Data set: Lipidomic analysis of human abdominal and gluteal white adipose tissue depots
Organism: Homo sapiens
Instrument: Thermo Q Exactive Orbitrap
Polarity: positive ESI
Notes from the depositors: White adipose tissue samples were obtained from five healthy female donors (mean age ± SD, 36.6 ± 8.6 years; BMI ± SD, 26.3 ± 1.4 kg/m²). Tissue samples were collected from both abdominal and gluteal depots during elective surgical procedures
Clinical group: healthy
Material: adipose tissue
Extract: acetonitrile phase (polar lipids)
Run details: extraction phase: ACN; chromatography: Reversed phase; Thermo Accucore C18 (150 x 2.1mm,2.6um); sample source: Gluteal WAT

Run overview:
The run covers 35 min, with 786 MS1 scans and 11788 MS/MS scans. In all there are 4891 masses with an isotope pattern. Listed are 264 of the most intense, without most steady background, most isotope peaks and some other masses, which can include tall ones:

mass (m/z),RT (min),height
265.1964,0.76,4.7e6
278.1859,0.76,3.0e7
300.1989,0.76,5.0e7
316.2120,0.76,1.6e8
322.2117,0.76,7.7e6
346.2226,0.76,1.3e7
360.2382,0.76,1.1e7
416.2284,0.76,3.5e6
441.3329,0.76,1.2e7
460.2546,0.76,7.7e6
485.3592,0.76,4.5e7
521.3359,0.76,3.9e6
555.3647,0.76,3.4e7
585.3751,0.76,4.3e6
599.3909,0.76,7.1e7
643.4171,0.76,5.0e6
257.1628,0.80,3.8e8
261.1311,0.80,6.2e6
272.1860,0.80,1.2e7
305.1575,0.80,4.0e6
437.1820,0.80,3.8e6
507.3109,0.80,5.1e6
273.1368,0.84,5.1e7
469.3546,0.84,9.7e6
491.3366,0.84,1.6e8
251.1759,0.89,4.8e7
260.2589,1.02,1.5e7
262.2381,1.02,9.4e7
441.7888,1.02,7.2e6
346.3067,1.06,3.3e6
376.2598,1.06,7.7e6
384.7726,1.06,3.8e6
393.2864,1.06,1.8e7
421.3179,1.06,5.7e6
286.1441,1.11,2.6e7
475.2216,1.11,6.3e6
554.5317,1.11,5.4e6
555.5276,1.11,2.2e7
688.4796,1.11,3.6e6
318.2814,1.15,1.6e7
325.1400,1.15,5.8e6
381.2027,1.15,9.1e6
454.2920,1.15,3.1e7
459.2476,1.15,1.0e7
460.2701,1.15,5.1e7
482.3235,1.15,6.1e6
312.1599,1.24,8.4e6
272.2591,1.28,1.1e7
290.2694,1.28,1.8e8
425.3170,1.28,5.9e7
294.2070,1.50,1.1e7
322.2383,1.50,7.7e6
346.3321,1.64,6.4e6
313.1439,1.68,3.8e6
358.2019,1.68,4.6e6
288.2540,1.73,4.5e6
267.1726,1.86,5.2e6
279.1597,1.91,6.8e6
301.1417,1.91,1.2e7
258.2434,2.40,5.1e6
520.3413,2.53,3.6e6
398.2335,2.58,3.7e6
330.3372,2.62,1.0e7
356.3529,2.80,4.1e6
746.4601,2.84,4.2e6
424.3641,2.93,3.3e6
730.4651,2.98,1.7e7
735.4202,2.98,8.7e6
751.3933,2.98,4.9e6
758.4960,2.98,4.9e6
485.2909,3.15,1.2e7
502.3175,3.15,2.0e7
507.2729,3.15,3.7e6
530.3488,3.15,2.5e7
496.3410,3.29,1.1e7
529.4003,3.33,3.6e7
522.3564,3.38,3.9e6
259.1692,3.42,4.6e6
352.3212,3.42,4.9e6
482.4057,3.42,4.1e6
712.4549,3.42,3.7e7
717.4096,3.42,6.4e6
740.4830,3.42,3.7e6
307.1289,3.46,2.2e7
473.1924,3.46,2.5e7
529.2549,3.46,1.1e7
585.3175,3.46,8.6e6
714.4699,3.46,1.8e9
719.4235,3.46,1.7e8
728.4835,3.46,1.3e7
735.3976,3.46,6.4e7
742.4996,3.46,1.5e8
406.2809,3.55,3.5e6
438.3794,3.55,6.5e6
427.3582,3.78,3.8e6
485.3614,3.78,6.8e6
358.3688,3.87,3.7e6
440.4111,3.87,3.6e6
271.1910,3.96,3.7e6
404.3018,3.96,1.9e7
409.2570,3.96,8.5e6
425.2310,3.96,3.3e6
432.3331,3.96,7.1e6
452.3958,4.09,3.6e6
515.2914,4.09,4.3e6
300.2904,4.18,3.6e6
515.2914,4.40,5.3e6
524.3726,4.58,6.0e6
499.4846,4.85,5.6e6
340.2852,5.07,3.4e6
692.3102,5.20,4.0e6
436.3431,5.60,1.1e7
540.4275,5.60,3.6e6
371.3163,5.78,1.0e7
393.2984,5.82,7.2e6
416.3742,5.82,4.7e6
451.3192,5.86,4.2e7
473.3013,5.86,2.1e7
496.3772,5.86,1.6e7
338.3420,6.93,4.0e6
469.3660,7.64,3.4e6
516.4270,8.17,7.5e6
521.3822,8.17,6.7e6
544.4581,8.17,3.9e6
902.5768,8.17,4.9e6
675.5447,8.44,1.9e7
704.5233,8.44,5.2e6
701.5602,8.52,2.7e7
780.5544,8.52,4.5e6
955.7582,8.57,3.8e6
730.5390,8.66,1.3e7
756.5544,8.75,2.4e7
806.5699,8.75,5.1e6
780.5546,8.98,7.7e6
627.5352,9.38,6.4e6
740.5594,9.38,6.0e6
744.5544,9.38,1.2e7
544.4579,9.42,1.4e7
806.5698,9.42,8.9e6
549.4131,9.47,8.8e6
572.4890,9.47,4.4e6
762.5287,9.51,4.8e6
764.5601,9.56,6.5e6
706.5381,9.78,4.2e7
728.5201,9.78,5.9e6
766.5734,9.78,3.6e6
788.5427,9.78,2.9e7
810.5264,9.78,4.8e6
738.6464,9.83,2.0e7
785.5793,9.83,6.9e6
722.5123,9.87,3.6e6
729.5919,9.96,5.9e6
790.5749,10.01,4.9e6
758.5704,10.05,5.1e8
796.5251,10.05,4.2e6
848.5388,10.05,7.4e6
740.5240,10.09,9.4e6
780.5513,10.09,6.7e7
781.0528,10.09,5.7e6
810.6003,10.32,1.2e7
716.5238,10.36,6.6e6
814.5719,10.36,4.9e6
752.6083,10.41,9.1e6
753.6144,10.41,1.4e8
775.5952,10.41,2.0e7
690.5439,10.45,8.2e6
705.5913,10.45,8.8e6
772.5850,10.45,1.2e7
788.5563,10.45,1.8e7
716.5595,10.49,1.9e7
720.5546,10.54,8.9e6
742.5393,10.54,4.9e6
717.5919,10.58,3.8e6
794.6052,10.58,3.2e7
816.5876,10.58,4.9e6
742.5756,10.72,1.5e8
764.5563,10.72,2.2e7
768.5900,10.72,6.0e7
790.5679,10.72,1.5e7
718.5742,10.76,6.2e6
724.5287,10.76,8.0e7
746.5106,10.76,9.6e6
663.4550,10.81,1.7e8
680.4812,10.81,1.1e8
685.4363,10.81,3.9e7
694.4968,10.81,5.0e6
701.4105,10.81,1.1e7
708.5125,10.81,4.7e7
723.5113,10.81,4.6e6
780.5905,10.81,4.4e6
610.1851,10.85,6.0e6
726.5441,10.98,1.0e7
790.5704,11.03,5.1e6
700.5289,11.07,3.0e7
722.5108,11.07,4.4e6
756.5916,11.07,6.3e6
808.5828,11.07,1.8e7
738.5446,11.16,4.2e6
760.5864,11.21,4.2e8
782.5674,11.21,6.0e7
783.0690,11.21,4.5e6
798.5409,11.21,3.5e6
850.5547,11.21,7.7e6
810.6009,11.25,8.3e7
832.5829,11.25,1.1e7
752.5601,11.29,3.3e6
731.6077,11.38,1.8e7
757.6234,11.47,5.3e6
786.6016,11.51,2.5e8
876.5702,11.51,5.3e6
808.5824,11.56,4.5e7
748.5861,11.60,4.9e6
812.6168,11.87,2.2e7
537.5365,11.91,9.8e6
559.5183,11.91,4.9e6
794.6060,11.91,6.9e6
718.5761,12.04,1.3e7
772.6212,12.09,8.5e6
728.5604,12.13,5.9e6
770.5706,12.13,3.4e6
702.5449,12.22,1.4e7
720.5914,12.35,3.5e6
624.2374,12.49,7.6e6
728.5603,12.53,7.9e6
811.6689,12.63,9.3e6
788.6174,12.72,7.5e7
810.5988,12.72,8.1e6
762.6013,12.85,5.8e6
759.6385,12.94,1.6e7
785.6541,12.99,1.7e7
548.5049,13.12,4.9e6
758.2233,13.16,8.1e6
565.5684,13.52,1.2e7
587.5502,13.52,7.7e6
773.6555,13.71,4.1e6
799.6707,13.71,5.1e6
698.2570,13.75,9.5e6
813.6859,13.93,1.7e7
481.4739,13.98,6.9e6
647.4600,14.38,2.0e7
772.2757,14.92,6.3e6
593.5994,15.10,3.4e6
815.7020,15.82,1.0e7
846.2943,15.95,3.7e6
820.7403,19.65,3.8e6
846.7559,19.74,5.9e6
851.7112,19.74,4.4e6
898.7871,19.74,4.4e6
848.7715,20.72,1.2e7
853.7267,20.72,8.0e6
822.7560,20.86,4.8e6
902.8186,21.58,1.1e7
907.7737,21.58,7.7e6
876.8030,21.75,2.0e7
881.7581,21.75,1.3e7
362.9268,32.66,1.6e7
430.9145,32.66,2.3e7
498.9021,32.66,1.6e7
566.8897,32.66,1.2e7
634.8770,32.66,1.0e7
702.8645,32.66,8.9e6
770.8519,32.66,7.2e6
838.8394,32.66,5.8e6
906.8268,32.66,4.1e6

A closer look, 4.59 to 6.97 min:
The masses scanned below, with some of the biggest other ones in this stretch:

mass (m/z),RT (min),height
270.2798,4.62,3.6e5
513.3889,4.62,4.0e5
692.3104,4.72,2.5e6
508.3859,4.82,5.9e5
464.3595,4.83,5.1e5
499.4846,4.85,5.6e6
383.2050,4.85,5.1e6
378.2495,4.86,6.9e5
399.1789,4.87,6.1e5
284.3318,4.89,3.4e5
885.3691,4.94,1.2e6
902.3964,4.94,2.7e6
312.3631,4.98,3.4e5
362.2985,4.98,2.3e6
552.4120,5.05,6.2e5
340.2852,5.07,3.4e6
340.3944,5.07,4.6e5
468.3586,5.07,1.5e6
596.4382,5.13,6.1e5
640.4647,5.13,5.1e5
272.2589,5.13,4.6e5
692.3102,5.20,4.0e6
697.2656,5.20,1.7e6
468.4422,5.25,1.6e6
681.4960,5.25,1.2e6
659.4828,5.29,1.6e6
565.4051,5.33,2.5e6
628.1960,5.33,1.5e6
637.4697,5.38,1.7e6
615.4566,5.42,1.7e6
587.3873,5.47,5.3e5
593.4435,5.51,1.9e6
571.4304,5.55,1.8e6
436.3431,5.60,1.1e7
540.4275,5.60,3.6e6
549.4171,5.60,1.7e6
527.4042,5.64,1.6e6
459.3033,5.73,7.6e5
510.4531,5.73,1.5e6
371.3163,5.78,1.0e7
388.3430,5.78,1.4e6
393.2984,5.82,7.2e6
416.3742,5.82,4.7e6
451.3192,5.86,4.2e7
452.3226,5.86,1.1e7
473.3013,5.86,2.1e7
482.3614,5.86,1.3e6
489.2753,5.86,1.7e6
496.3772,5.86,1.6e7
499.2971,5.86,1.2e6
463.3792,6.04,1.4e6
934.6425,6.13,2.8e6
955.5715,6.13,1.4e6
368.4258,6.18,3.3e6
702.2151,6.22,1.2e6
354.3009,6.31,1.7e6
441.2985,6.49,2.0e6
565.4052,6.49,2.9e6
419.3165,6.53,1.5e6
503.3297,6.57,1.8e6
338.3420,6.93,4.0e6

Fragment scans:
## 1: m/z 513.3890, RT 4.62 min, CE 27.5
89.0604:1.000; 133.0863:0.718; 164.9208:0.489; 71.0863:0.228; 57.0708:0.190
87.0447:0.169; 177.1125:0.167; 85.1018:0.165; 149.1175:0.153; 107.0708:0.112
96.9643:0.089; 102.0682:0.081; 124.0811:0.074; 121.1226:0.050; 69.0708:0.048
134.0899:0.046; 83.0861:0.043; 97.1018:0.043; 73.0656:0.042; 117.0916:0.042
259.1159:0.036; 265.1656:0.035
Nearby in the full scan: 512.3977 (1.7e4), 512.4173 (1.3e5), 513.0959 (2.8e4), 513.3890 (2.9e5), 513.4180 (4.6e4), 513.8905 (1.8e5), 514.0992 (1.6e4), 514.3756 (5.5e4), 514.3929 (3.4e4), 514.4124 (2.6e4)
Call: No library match. Formula: undetermined. Small ions: 149.1175 C7H17O3+, 133.0863 C6H13O3+, 107.0708 C4H11O3+, 89.0604 C4H9O2+, 87.0447 C4H7O2+, 85.1018 C6H13+, 71.0863 C5H11+. Possible markers: 133.0863 (polyethylene glycol unit), 89.0604 (polyethylene glycol unit).

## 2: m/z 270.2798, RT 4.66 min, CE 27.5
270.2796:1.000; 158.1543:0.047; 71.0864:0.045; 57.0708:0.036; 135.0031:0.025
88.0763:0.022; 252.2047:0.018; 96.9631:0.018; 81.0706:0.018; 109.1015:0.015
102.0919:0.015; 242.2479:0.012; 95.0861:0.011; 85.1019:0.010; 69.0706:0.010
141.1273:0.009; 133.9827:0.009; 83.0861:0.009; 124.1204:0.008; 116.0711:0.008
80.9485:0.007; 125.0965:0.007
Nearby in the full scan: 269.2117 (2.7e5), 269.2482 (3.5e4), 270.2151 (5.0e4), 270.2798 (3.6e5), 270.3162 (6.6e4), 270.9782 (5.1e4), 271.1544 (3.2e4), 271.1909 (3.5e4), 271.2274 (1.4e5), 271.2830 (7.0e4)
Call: Ion formula C17H36NO+; adduct and structure open. Confidence 0.94.
Peak formulas, by exact mass:
  57.0708 = C4H9+
  69.0706 = C5H9+
  71.0864 = C5H11+ (loss of C12H25NO)
  81.0706 = C6H9+
  83.0861 = C6H11+ (loss of C11H25NO)
  85.1019 = C6H13+ (loss of C11H23NO)
  88.0763 = C4H10NO+ (loss of C13H26)
  95.0861 = C7H11+
  102.0919 = C5H12NO+ (loss of C12H24)
  109.1015 = C8H13+
  125.0965 = C8H13O+
  141.1273 = C9H17O+ (loss of C8H19N)
  158.1543 = C9H20NO+ (loss of C8H16)
  242.2479 = C15H32NO+ (loss of C2H4)
  270.2796 = precursor

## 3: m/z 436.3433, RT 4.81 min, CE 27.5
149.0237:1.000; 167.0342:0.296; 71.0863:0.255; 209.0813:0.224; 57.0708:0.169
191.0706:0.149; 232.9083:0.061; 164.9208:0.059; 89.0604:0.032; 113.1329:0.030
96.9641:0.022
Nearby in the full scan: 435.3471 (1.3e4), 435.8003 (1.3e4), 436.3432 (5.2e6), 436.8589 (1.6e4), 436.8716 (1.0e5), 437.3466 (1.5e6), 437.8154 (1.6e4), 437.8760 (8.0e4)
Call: Tentatively Diisononyl phthalate, CC(C)CCCCCCOC(=O)c1ccccc1C(=O)OCCCCCCC(C)C or a related isomer (C26H42O4, [M+NH4]+). Confidence 0.68. Class: Benzene and substituted derivatives.
Peak formulas, by exact mass:
  57.0708 = C4H9+
  71.0863 = C5H11+
  149.0237 = C8H5O3+
  167.0342 = C8H7O4+
  191.0706 = C11H11O3+
  209.0813 = C11H13O4+
Ranked candidates for C26H42O4 [M+NH4]+:
  Diisononyl phthalate, CC(C)CCCCCCOC(=O)c1ccccc1C(=O)OCCCCCCC(C)C 0.27
  3-O-pentadecyl 1-O-propyl benzene-1,3-dicarboxylate, CCCCCCCCCCCCCCCOC(=O)c1cccc(C(=O)OCCC)c1 0.03
  Dinonyl phthalate, CCCCCCCCCOC(=O)c1ccccc1C(=O)OCCCCCCCCC 0.03
  Octyl decyl phthalate, CCCCCCCCCCOC(=O)c1ccccc1C(=O)OCCCCCCCC 0.03
  none of these 0.64

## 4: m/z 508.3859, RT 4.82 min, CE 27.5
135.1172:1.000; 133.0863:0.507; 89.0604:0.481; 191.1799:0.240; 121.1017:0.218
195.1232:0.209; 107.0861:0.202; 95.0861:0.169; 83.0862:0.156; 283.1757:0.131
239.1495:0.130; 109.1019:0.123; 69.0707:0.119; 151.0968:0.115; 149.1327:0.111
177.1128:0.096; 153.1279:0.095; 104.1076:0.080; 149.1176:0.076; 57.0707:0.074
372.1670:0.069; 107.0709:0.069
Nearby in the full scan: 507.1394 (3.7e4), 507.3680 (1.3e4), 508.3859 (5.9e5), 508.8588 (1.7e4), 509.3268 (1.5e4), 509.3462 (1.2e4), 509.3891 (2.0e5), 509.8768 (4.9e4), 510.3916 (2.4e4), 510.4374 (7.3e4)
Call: Likely formula C26H50O8 ([M+NH4]+, ion C26H54NO8+). Confidence 0.78.
Peak formulas, by exact mass:
  57.0707 = C4H9+
  69.0707 = C5H9+
  83.0862 = C6H11+
  89.0604 = C4H9O2+
  95.0861 = C7H11+
  107.0709 = C4H11O3+
  107.0861 = C8H11+
  109.1019 = C8H13+
  121.1017 = C9H13+
  133.0863 = C6H13O3+
  135.1172 = C10H15+
  149.1176 = C7H17O3+
  149.1327 = C11H17+
  151.0968 = C6H15O4+
  153.1279 = C10H17O+
  177.1128 = C8H17O4+
  191.1799 = C14H23+
  195.1232 = C8H19O5+
  239.1495 = C10H23O6+
  283.1757 = C12H27O7+

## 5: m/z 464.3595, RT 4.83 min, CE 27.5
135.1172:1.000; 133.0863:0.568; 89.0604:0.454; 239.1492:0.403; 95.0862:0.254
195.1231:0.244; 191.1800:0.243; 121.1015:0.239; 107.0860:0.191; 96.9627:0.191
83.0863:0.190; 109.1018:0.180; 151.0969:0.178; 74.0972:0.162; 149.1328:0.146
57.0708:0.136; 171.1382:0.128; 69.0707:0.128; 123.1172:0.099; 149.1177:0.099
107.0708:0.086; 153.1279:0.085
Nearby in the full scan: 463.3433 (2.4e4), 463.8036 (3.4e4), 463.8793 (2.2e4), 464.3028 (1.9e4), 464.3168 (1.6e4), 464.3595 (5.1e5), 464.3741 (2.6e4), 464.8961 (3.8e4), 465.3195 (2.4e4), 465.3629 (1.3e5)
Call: Best ion formula, uncertain: C24H50NO7+. This spectrum alone may not be enough to confirm it. Confidence 0.81.
Peak formulas, by exact mass:
  57.0708 = C4H9+
  69.0707 = C5H9+
  83.0863 = C6H11+
  95.0862 = C7H11+
  107.0708 = C4H11O3+
  107.0860 = C8H11+
  109.1018 = C8H13+
  121.1015 = C9H13+
  123.1172 = C9H15+
  135.1172 = C10H15+
  149.1177 = C7H17O3+
  149.1328 = C11H17+
  151.0969 = C6H15O4+
  153.1279 = C10H17O+
  171.1382 = C10H19O2+
  191.1800 = C14H23+
  195.1231 = C8H19O5+
  239.1492 = C10H23O6+
Ranked candidates for C24H46O7 [M+NH4]+:
  Tetraethylene glycol di(2-ethylhexanoate), CCCCC(CC)C(=O)OCCOCCOCCOCCOC(=O)C(CC)CCCC 0.48
  2-[2-[2-(2-octanoyloxyethoxy)ethoxy]ethoxy]ethyl octanoate, CCCCCCCC(=O)OCCOCCOCCOCCOC(=O)CCCCCCC 0.03
  none of these 0.49

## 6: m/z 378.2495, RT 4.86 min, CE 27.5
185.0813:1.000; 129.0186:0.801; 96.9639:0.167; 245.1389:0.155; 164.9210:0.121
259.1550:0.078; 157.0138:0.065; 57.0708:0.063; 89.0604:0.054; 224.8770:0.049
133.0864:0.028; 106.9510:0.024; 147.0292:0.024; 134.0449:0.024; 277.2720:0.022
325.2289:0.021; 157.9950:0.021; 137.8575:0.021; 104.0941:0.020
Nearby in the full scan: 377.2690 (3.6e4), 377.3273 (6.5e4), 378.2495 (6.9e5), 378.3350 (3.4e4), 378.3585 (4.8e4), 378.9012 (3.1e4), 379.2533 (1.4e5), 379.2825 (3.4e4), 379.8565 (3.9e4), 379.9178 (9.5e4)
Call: [M+NH4]+ of C18H32O7, probably Tributyl citrate, CCCCOC(=O)CC(O)(CC(=O)OCCCC)C(=O)OCCCC. Confidence 0.72.
Peak formulas, by exact mass:
  57.0708 = C4H9+
  89.0604 = C4H9O2+
  129.0186 = C5H5O4+
  157.0138 = C6H5O5+
  185.0813 = C9H13O4+
  245.1389 = C12H21O5+ (loss of C6H15NO2)
  259.1550 = C13H23O5+ (loss of C5H13NO2)
Ranked candidates for C18H32O7 [M+NH4]+:
  Tributyl citrate, CCCCOC(=O)CC(O)(CC(=O)OCCCC)C(=O)OCCCC 0.72
  tris(2-methylpropyl) 2-hydroxypropane-1,2,3-tricarboxylate, CC(C)COC(=O)CC(O)(CC(=O)OCC(C)C)C(=O)OCC(C)C 0.05
  dibutyl 2-(1-butylperoxyethenyl)-2-hydroxybutanedioate, C=C(OOCCCC)C(O)(CC(=O)OCCCC)C(=O)OCCCC 0.03
  none of these 0.20

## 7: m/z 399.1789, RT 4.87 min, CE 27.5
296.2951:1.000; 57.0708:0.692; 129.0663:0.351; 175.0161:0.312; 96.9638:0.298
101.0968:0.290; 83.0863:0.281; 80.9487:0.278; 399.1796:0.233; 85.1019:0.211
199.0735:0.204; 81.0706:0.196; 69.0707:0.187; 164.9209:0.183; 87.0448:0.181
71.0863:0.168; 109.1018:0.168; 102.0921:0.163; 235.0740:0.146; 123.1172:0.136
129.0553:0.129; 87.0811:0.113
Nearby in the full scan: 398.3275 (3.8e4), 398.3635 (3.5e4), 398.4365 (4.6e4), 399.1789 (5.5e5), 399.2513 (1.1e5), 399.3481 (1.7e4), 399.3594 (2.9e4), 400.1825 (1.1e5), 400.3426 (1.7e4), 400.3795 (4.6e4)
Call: Ion formula C18H32KO7+; adduct and structure open. Confidence 0.97. Class: Carboxylic acids and derivatives. This ion alone may not settle the call.
Peak formulas, by exact mass:
  57.0708 = C4H9+
  69.0707 = C5H9+
  71.0863 = C5H11+
  81.0706 = C6H9+
  83.0863 = C6H11+
  85.1019 = C6H13+
  87.0448 = C4H7O2+
  87.0811 = C5H11O+
  101.0968 = C6H13O+
  109.1018 = C8H13+
  123.1172 = C9H15+
  129.0553 = C6H9O3+
  175.0161 = C8H8KO2+
  199.0735 = C8H16KO3+
  235.0740 = C11H16KO3+ (loss of C7H16O4)
  399.1796 = precursor

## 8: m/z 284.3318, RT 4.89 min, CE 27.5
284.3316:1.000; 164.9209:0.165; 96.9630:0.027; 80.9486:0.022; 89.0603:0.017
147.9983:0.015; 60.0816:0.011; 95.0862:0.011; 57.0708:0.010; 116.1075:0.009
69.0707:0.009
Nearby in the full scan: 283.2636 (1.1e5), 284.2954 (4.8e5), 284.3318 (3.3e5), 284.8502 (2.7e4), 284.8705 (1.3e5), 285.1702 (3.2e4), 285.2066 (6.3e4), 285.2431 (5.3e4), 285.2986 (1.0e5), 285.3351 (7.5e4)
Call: Best ion formula, uncertain: C19H42N+. This spectrum alone may not be enough to confirm it. The spectrum may be mixed.

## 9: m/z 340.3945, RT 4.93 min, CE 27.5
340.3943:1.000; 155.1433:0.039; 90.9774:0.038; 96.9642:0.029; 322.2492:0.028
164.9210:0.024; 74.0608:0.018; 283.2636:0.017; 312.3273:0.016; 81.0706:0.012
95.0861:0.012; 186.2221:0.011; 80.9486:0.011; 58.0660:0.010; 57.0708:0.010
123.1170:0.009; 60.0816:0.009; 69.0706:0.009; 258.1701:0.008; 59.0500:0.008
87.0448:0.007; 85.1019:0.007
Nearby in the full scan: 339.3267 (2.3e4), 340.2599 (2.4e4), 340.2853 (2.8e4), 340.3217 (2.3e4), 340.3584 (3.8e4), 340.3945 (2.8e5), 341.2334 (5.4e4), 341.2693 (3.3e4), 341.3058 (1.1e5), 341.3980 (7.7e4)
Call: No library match. Formula: undetermined. Small ions: 123.1170 C9H15+, 95.0861 C7H11+, 87.0448 C4H7O2+, 85.1019 C6H13+, 81.0706 C6H9+, 74.0608 C3H8NO+, 69.0706 C5H9+.

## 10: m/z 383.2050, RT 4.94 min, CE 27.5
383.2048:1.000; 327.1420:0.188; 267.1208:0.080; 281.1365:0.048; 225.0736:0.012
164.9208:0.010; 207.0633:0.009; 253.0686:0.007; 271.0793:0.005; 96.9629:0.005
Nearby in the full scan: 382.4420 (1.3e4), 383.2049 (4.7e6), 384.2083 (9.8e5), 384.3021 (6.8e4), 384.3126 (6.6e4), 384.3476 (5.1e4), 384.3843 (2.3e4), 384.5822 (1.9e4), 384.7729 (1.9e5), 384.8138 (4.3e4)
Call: [M+Na]+ of C18H32O7, probably Tributyl citrate, CCCCOC(=O)CC(O)(CC(=O)OCCCC)C(=O)OCCCC. Confidence 0.89. Class: Carboxylic acids and derivatives.
Peak formulas, by exact mass:
  207.0633 = C9H12NaO4+ (loss of C9H20O3)
  225.0736 = C9H14NaO5+ (loss of C9H18O2)
  267.1208 = C12H20NaO5+ (loss of C6H12O2)
  281.1365 = C13H22NaO5+ (loss of C5H10O2)
  327.1420 = C14H24NaO7+ (loss of C4H8)
  383.2048 = precursor
Ranked candidates for C18H32O7 [M+Na]+:
  Tributyl citrate, CCCCOC(=O)CC(O)(CC(=O)OCCCC)C(=O)OCCCC 0.89
  tris(2-methylpropyl) 2-hydroxypropane-1,2,3-tricarboxylate, CC(C)COC(=O)CC(O)(CC(=O)OCC(C)C)C(=O)OCC(C)C 0.06
  none of these 0.05

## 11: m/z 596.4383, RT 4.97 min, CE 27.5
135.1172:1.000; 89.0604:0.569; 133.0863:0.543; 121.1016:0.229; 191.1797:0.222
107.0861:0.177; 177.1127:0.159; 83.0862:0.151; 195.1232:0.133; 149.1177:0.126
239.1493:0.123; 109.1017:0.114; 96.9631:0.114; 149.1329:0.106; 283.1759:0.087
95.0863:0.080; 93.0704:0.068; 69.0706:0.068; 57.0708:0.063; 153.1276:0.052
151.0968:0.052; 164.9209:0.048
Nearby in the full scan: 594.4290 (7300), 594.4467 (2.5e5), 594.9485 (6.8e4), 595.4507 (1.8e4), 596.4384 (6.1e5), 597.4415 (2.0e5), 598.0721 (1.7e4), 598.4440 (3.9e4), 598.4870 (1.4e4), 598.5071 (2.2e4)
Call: Best ion formula, uncertain: C30H62NO10+. Confidence 0.52.
Peak formulas, by exact mass:
  57.0708 = C4H9+
  69.0706 = C5H9+
  83.0862 = C6H11+
  89.0604 = C4H9O2+
  93.0704 = C7H9+
  95.0863 = C7H11+
  107.0861 = C8H11+
  109.1017 = C8H13+
  121.1016 = C9H13+
  133.0863 = C6H13O3+
  135.1172 = C10H15+
  149.1177 = C7H17O3+
  149.1329 = C11H17+
  151.0968 = C6H15O4+
  153.1276 = C10H17O+
  177.1127 = C8H17O4+
  191.1797 = C14H23+
  195.1232 = C8H19O5+
  239.1493 = C10H23O6+
  283.1759 = C12H27O7+

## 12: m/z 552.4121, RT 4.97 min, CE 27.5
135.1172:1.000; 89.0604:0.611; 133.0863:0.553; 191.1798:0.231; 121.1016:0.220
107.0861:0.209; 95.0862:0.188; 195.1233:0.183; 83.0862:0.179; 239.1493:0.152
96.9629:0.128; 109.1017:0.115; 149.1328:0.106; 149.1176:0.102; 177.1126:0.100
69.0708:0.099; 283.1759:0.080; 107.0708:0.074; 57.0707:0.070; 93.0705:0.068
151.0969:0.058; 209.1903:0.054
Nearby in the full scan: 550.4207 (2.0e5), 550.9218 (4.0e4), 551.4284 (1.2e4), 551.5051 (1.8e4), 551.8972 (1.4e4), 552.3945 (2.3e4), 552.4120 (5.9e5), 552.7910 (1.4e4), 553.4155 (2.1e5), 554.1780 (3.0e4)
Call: Best ion formula, uncertain: C28H58NO9+. Confidence 0.64.
Peak formulas, by exact mass:
  57.0707 = C4H9+
  69.0708 = C5H9+
  83.0862 = C6H11+
  89.0604 = C4H9O2+
  93.0705 = C7H9+
  95.0862 = C7H11+
  107.0708 = C4H11O3+
  107.0861 = C8H11+
  109.1017 = C8H13+
  121.1016 = C9H13+
  133.0863 = C6H13O3+
  135.1172 = C10H15+
  149.1176 = C7H17O3+
  149.1328 = C11H17+
  151.0969 = C6H15O4+
  177.1126 = C8H17O4+
  191.1798 = C14H23+
  195.1233 = C8H19O5+
  209.1903 = C14H25O+
  239.1493 = C10H23O6+
  283.1759 = C12H27O7+

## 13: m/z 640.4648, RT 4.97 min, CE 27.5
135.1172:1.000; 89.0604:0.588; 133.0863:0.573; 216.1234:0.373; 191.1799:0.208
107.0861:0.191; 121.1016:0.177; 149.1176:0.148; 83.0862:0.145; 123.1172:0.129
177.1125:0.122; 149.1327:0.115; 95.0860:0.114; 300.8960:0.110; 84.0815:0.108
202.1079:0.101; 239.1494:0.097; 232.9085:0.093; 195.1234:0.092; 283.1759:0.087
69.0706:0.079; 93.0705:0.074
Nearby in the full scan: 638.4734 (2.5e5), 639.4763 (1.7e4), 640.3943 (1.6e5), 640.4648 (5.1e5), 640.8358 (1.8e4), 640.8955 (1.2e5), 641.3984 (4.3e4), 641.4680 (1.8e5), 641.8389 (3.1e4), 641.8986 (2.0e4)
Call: Best ion formula, uncertain: C32H66NO11+. This spectrum alone may not be enough to confirm it. Confidence 0.79.
Peak formulas, by exact mass:
  69.0706 = C5H9+
  83.0862 = C6H11+
  89.0604 = C4H9O2+
  93.0705 = C7H9+
  95.0860 = C7H11+
  107.0861 = C8H11+
  121.1016 = C9H13+
  123.1172 = C9H15+
  133.0863 = C6H13O3+
  135.1172 = C10H15+
  149.1176 = C7H17O3+
  149.1327 = C11H17+
  177.1125 = C8H17O4+
  191.1799 = C14H23+
  195.1234 = C8H19O5+
  202.1079 = C9H16NO4+
  216.1234 = C10H18NO4+
  239.1494 = C10H23O6+
  283.1759 = C12H27O7+

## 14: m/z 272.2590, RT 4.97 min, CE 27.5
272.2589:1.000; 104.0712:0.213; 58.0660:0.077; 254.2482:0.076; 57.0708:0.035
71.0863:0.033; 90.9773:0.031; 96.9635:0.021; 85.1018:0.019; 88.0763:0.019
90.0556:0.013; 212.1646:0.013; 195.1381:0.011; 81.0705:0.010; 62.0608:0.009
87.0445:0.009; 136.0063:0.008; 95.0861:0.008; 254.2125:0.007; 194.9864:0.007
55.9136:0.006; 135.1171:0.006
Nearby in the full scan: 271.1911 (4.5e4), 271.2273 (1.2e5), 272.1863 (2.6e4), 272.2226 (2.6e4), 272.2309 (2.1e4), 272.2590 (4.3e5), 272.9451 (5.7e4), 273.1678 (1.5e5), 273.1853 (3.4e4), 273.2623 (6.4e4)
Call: Likely 2-(Dodecyldimethylammonio)acetate, CCCCCCCCCCCC[N+](C)(C)CC(=O)[O-] or a close isomer (C16H33NO2, [M+H]+). Confidence 0.72.
Peak formulas, by exact mass:
  57.0708 = C4H9+
  58.0660 = C3H8N+
  62.0608 = C2H8NO+
  71.0863 = C5H11+
  81.0705 = C6H9+
  85.1018 = C6H13+ (loss of C10H21NO2)
  88.0763 = C4H10NO+ (loss of C12H24O)
  90.0556 = C3H8NO2+ (loss of C13H26)
  104.0712 = C4H10NO2+ (loss of C12H24)
  254.2482 = C16H32NO+ (loss of H2O)
  272.2589 = precursor

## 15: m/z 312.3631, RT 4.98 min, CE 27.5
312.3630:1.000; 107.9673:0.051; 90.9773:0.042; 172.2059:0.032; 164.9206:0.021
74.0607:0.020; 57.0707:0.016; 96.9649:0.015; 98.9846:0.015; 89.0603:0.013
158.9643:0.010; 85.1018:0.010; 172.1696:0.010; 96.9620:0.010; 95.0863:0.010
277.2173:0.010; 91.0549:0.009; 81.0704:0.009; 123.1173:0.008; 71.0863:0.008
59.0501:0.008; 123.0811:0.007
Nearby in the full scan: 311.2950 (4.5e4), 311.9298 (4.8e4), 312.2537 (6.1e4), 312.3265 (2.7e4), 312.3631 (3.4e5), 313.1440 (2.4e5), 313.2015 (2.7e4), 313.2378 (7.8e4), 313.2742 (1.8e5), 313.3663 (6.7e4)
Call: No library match. Formula: undetermined. Small ions: 95.0863 C7H11+, 91.0549 C7H7+, 89.0603 C4H9O2+, 85.1018 C6H13+, 81.0704 C6H9+, 74.0607 C3H8NO+, 71.0863 C5H11+. Possible markers: 91.0549 (benzyl or tropylium), 89.0603 (polyethylene glycol unit).

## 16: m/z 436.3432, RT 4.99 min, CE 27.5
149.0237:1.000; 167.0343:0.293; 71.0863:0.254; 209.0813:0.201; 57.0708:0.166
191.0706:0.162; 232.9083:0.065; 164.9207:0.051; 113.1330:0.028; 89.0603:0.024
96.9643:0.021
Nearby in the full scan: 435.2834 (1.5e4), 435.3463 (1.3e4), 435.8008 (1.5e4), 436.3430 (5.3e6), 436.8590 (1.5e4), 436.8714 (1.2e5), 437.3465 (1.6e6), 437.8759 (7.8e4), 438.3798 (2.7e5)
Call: Tentatively Diisononyl phthalate, CC(C)CCCCCCOC(=O)c1ccccc1C(=O)OCCCCCCC(C)C or a related isomer (C26H42O4, [M+NH4]+). Confidence 0.68. Class: Benzene and substituted derivatives.
Peak formulas, by exact mass:
  57.0708 = C4H9+
  71.0863 = C5H11+
  149.0237 = C8H5O3+
  167.0343 = C8H7O4+
  191.0706 = C11H11O3+
  209.0813 = C11H13O4+
Ranked candidates for C26H42O4 [M+NH4]+:
  Diisononyl phthalate, CC(C)CCCCCCOC(=O)c1ccccc1C(=O)OCCCCCCC(C)C 0.27
  3-O-pentadecyl 1-O-propyl benzene-1,3-dicarboxylate, CCCCCCCCCCCCCCCOC(=O)c1cccc(C(=O)OCCC)c1 0.03
  Dinonyl phthalate, CCCCCCCCCOC(=O)c1ccccc1C(=O)OCCCCCCCCC 0.03
  Octyl decyl phthalate, CCCCCCCCCCOC(=O)c1ccccc1C(=O)OCCCCCCCC 0.03
  none of these 0.64

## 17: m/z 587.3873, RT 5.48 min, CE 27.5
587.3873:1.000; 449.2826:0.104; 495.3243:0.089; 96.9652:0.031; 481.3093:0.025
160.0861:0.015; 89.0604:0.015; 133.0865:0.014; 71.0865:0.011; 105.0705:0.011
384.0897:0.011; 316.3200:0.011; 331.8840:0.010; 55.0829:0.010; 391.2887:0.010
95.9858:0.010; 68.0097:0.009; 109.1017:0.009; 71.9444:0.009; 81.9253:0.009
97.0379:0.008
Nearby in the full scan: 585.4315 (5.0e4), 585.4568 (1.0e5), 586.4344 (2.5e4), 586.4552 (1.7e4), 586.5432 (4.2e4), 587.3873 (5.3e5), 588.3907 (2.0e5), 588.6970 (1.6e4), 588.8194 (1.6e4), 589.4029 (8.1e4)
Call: Likely formula C40H52O2 ([M+Na]+, ion C40H52NaO2+). This ion alone may not settle the call. Confidence 0.90.
Peak formulas, by exact mass:
  71.0865 = C5H11+
  105.0705 = C8H9+
  109.1017 = C8H13+
  449.2826 = C31H38NaO+ (loss of C9H14O)
  481.3093 = C32H42NaO2+ (loss of C8H10)
  495.3243 = C33H44NaO2+ (loss of C7H8)
  587.3873 = precursor

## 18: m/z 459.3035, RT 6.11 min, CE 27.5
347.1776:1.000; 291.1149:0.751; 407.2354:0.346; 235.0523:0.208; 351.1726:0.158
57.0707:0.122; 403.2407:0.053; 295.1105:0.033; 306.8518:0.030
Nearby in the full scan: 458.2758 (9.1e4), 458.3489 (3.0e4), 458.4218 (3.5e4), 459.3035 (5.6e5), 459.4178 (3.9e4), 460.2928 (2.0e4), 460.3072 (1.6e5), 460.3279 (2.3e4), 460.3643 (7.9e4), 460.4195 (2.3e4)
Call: Tentatively bis(2,4-ditert-butylphenyl) hydrogen phosphite, CC(C)(C)c1ccc(OP(O)Oc2ccc(C(C)(C)C)cc2C(C)(C)C)c(C(C)(C)C)c1 (C28H43O3P, [M+H]+). Confidence 0.60. Class: Benzene and substituted derivatives.
Peak formulas, by exact mass:
  57.0707 = C4H9+
  235.0523 = C12H12O3P+
  291.1149 = C16H20O3P+ (loss of C12H24)
  347.1776 = C20H28O3P+ (loss of C8H16)
  403.2407 = C24H36O3P+ (loss of C4H8)
Ranked candidates for C28H43O3P [M+H]+:
  bis(2,4-ditert-butylphenyl) hydrogen phosphite, CC(C)(C)c1ccc(OP(O)Oc2ccc(C(C)(C)C)cc2C(C)(C)C)c(C(C)(C)C)c1 0.60
  none of these 0.40

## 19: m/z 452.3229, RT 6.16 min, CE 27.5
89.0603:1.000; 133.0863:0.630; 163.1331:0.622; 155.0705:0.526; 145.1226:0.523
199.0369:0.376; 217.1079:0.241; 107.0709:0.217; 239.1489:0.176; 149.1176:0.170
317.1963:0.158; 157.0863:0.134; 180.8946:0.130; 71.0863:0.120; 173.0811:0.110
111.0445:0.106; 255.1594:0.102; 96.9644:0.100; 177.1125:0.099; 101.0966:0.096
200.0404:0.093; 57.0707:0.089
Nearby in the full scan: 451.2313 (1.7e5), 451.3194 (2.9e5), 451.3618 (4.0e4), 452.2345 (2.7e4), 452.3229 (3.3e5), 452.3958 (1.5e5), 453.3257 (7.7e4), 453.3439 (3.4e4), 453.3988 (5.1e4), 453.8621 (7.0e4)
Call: [M+NH4]+ of C22H42O8, probably Bis[2-(2-butoxyethoxy)ethyl] hexandioate, CCCCOCCOCCOC(=O)CCCCC(=O)OCCOCCOCCCC. Confidence 0.70.
Peak formulas, by exact mass:
  57.0707 = C4H9+
  71.0863 = C5H11+
  89.0603 = C4H9O2+
  101.0966 = C6H13O+
  107.0709 = C4H11O3+
  111.0445 = C6H7O2+
  133.0863 = C6H13O3+
  145.1226 = C8H17O2+
  149.1176 = C7H17O3+
  155.0705 = C8H11O3+
  157.0863 = C8H13O3+
  163.1331 = C8H19O3+
  173.0811 = C8H13O4+
  177.1125 = C8H17O4+
  217.1079 = C10H17O5+
  239.1489 = C10H23O6+
Ranked candidates for C22H42O8 [M+NH4]+:
  Bis[2-(2-butoxyethoxy)ethyl] hexandioate, CCCCOCCOCCOC(=O)CCCCC(=O)OCCOCCOCCCC 0.70
  none of these 0.30

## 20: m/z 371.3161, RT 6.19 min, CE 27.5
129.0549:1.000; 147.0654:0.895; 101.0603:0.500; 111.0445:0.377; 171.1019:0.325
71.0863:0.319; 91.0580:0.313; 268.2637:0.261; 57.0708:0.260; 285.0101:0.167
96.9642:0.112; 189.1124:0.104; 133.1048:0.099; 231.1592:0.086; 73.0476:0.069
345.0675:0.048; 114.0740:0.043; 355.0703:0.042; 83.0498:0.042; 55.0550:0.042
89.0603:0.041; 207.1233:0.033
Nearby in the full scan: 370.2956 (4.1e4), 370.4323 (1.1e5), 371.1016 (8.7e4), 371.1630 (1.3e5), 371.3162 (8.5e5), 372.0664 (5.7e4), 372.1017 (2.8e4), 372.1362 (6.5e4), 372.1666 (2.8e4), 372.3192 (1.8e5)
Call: Level 3: C22H42O4 | [M+H]+ | Di(2-ethylhexyl) adipate or isomer | CCCCC(CC)COC(=O)CCCCC(=O)OCC(CC)CCCC. Belongs to Lipids and lipid-like molecules / Fatty Acyls.
Peak formulas, by exact mass:
  55.0550 = C4H7+
  57.0708 = C4H9+
  71.0863 = C5H11+
  101.0603 = C5H9O2+
  111.0445 = C6H7O2+
  129.0549 = C6H9O3+
  147.0654 = C6H11O4+

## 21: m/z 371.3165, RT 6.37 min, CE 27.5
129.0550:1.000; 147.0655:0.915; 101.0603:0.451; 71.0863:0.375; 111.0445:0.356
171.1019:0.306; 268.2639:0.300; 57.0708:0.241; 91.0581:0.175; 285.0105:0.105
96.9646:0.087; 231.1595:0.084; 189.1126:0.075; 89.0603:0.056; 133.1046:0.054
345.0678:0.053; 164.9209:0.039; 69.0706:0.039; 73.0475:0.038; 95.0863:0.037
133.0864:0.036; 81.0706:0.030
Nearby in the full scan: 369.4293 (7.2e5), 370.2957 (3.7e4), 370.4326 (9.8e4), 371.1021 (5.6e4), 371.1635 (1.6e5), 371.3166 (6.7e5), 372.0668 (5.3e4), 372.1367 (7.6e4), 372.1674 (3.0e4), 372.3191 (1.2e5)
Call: Tentative: Di(2-ethylhexyl) adipate (C22H42O4, [M+H]+), CCCCC(CC)COC(=O)CCCCC(=O)OCC(CC)CCCC, or a close isomer. Compound class: Lipids and lipid-like molecules / Fatty Acyls.
Peak formulas, by exact mass:
  57.0708 = C4H9+
  69.0706 = C5H9+
  71.0863 = C5H11+
  101.0603 = C5H9O2+
  111.0445 = C6H7O2+
  129.0550 = C6H9O3+
  147.0655 = C6H11O4+

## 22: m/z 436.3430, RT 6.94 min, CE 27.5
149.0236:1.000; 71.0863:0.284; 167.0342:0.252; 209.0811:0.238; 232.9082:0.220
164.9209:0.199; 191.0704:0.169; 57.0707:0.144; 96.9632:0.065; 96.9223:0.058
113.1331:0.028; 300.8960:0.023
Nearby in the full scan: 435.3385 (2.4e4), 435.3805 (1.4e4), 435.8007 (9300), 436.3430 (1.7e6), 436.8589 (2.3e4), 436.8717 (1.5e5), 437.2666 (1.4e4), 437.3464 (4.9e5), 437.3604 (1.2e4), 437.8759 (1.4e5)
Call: Tentatively Diisononyl phthalate, CC(C)CCCCCCOC(=O)c1ccccc1C(=O)OCCCCCCC(C)C or a related isomer (C26H42O4, [M+NH4]+). Confidence 0.68. Class: Benzene and substituted derivatives.
Peak formulas, by exact mass:
  57.0707 = C4H9+
  71.0863 = C5H11+
  149.0236 = C8H5O3+
  167.0342 = C8H7O4+
  191.0704 = C11H11O3+
  209.0811 = C11H13O4+
Ranked candidates for C26H42O4 [M+NH4]+:
  Diisononyl phthalate, CC(C)CCCCCCOC(=O)c1ccccc1C(=O)OCCCCCCC(C)C 0.27
  3-O-pentadecyl 1-O-propyl benzene-1,3-dicarboxylate, CCCCCCCCCCCCCCCOC(=O)c1cccc(C(=O)OCCC)c1 0.03
  Dinonyl phthalate, CCCCCCCCCOC(=O)c1ccccc1C(=O)OCCCCCCCCC 0.03
  Octyl decyl phthalate, CCCCCCCCCCOC(=O)c1ccccc1C(=O)OCCCCCCCC 0.03
  none of these 0.64

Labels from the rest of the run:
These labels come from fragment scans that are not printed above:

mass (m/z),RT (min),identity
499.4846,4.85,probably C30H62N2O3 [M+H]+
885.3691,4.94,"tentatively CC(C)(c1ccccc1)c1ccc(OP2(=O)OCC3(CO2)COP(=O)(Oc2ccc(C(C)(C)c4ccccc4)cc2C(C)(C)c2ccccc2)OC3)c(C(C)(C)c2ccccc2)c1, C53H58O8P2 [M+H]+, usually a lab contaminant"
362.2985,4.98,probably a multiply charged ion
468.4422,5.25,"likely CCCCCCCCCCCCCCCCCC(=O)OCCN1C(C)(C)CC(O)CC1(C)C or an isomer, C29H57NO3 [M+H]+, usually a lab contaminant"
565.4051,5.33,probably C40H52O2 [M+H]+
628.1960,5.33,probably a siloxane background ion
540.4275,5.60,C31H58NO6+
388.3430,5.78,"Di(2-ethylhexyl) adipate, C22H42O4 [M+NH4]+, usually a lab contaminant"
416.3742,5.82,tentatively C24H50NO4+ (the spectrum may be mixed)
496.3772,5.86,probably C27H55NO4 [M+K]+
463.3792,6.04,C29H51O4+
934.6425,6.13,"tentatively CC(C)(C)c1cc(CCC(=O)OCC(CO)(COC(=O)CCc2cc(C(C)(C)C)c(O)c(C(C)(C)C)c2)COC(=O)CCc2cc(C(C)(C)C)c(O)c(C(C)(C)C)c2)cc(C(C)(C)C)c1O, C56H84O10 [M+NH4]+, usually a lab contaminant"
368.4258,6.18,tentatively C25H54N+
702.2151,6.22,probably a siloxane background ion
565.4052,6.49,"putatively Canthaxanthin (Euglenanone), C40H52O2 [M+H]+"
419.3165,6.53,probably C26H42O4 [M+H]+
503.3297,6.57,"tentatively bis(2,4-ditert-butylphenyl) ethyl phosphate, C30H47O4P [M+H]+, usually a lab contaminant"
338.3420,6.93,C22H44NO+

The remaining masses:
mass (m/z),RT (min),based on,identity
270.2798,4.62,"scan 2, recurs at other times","C17H36NO+ (perhaps background, or a peak's tail)"
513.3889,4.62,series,"likely a PEG-type polymer or detergent, in a series with steps of C2H4O"
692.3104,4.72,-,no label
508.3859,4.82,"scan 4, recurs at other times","probably C26H50O8 [M+NH4]+ (perhaps background, or a peak's tail)"
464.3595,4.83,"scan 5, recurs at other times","tentatively C24H50NO7+ (perhaps background, or a peak's tail)"
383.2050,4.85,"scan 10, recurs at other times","likely Tributyl citrate, C18H32O7 [M+Na]+, usually a lab contaminant (perhaps background, or a peak's tail)"
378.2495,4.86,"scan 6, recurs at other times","likely Tributyl citrate, C18H32O7 [M+NH4]+, usually a lab contaminant (perhaps background, or a peak's tail)"
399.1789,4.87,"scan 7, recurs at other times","probably C18H32KO7+ (perhaps background, or a peak's tail)"
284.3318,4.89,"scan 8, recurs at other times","tentatively C19H42N+ (the spectrum may be mixed) (perhaps background, or a peak's tail)"
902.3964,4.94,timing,"probably [M+NH4]+ of the molecule that gives 885.3691 (C53H58O8P2), usually a lab contaminant"
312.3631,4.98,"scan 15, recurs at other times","no label (perhaps background, or a peak's tail)"
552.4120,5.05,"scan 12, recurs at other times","tentatively C28H58NO9+ (perhaps background, or a peak's tail)"
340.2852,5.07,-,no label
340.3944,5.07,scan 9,no label
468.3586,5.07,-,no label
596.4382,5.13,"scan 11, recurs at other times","tentatively C30H62NO10+ (perhaps background, or a peak's tail)"
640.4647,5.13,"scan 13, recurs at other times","tentatively C32H66NO11+ (perhaps background, or a peak's tail)"
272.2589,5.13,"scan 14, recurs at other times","likely 2-(Dodecyldimethylammonio)acetate or an isomer, C16H33NO2 [M+H]+, usually a lab contaminant (perhaps background, or a peak's tail)"
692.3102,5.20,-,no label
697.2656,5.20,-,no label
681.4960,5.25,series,"likely a PEG-type polymer or detergent, in a series with steps of C2H4O"
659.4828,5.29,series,"likely a PEG-type polymer or detergent, in a series with steps of C2H4O"
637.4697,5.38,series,"likely a PEG-type polymer or detergent, in a series with steps of C2H4O"
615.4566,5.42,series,"likely a PEG-type polymer or detergent, in a series with steps of C2H4O"
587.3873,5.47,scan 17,probably C40H52O2 [M+Na]+
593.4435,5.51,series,"likely a PEG-type polymer or detergent, in a series with steps of C2H4O"
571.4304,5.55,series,"likely a PEG-type polymer or detergent, in a series with steps of C2H4O"
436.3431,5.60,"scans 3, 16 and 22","tentatively Diisononyl phthalate or an isomer, C26H42O4 [M+NH4]+, usually a lab contaminant"
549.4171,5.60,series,"likely a PEG-type polymer or detergent, in a series with steps of C2H4O"
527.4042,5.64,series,"likely a PEG-type polymer or detergent, in a series with steps of C2H4O"
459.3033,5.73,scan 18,"tentatively bis(2,4-ditert-butylphenyl) hydrogen phosphite, C28H43O3P [M+H]+, usually a lab contaminant"
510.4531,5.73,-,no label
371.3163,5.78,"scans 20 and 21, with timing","probably [M+H]+ of the molecule that gives 388.3430 (Di(2-ethylhexyl) adipate), usually a lab contaminant"
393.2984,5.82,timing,"probably [M+Na]+ of the molecule that gives 388.3430 (Di(2-ethylhexyl) adipate), usually a lab contaminant"
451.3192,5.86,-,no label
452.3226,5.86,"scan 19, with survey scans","probably an isotope peak of 451.3192, and not the ion that its scan alone suggests"
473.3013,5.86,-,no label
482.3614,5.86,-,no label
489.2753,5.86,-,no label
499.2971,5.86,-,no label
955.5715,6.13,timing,"probably [M+K]+ of the molecule that gives 934.6425 (C56H84O10), usually a lab contaminant"
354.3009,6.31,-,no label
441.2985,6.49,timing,probably [M+Na]+ of the molecule that gives 419.3165 (C26H42O4)

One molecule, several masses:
- At 4.94 min, 2 masses probably come from one molecule, tentatively CC(C)(c1ccccc1)c1ccc(OP2(=O)OCC3(CO2)COP(=O)(Oc2ccc(C(C)(C)c4ccccc4)cc2C(C)(C)c2ccccc2)OC3)c(C(C)(C)c2ccccc2)c1 (C53H58O8P2), usually a lab contaminant: 885.3691 [M+H]+ and 902.3964 [M+NH4]+.
- At 5.78 min, 3 masses probably come from one molecule, Di(2-ethylhexyl) adipate (C22H42O4), usually a lab contaminant: 388.3430 [M+NH4]+, 371.3163 [M+H]+ and 393.2984 [M+Na]+.
- At 6.13 min, 2 masses probably come from one molecule, tentatively CC(C)(C)c1cc(CCC(=O)OCC(CO)(COC(=O)CCc2cc(C(C)(C)C)c(O)c(C(C)(C)C)c2)COC(=O)CCc2cc(C(C)(C)C)c(O)c(C(C)(C)C)c2)cc(C(C)(C)C)c1O (C56H84O10), usually a lab contaminant: 934.6425 [M+NH4]+ and 955.5715 [M+K]+.
- At 6.53 min, 2 masses probably come from one molecule, C26H42O4: 419.3165 [M+H]+ and 441.2985 [M+Na]+.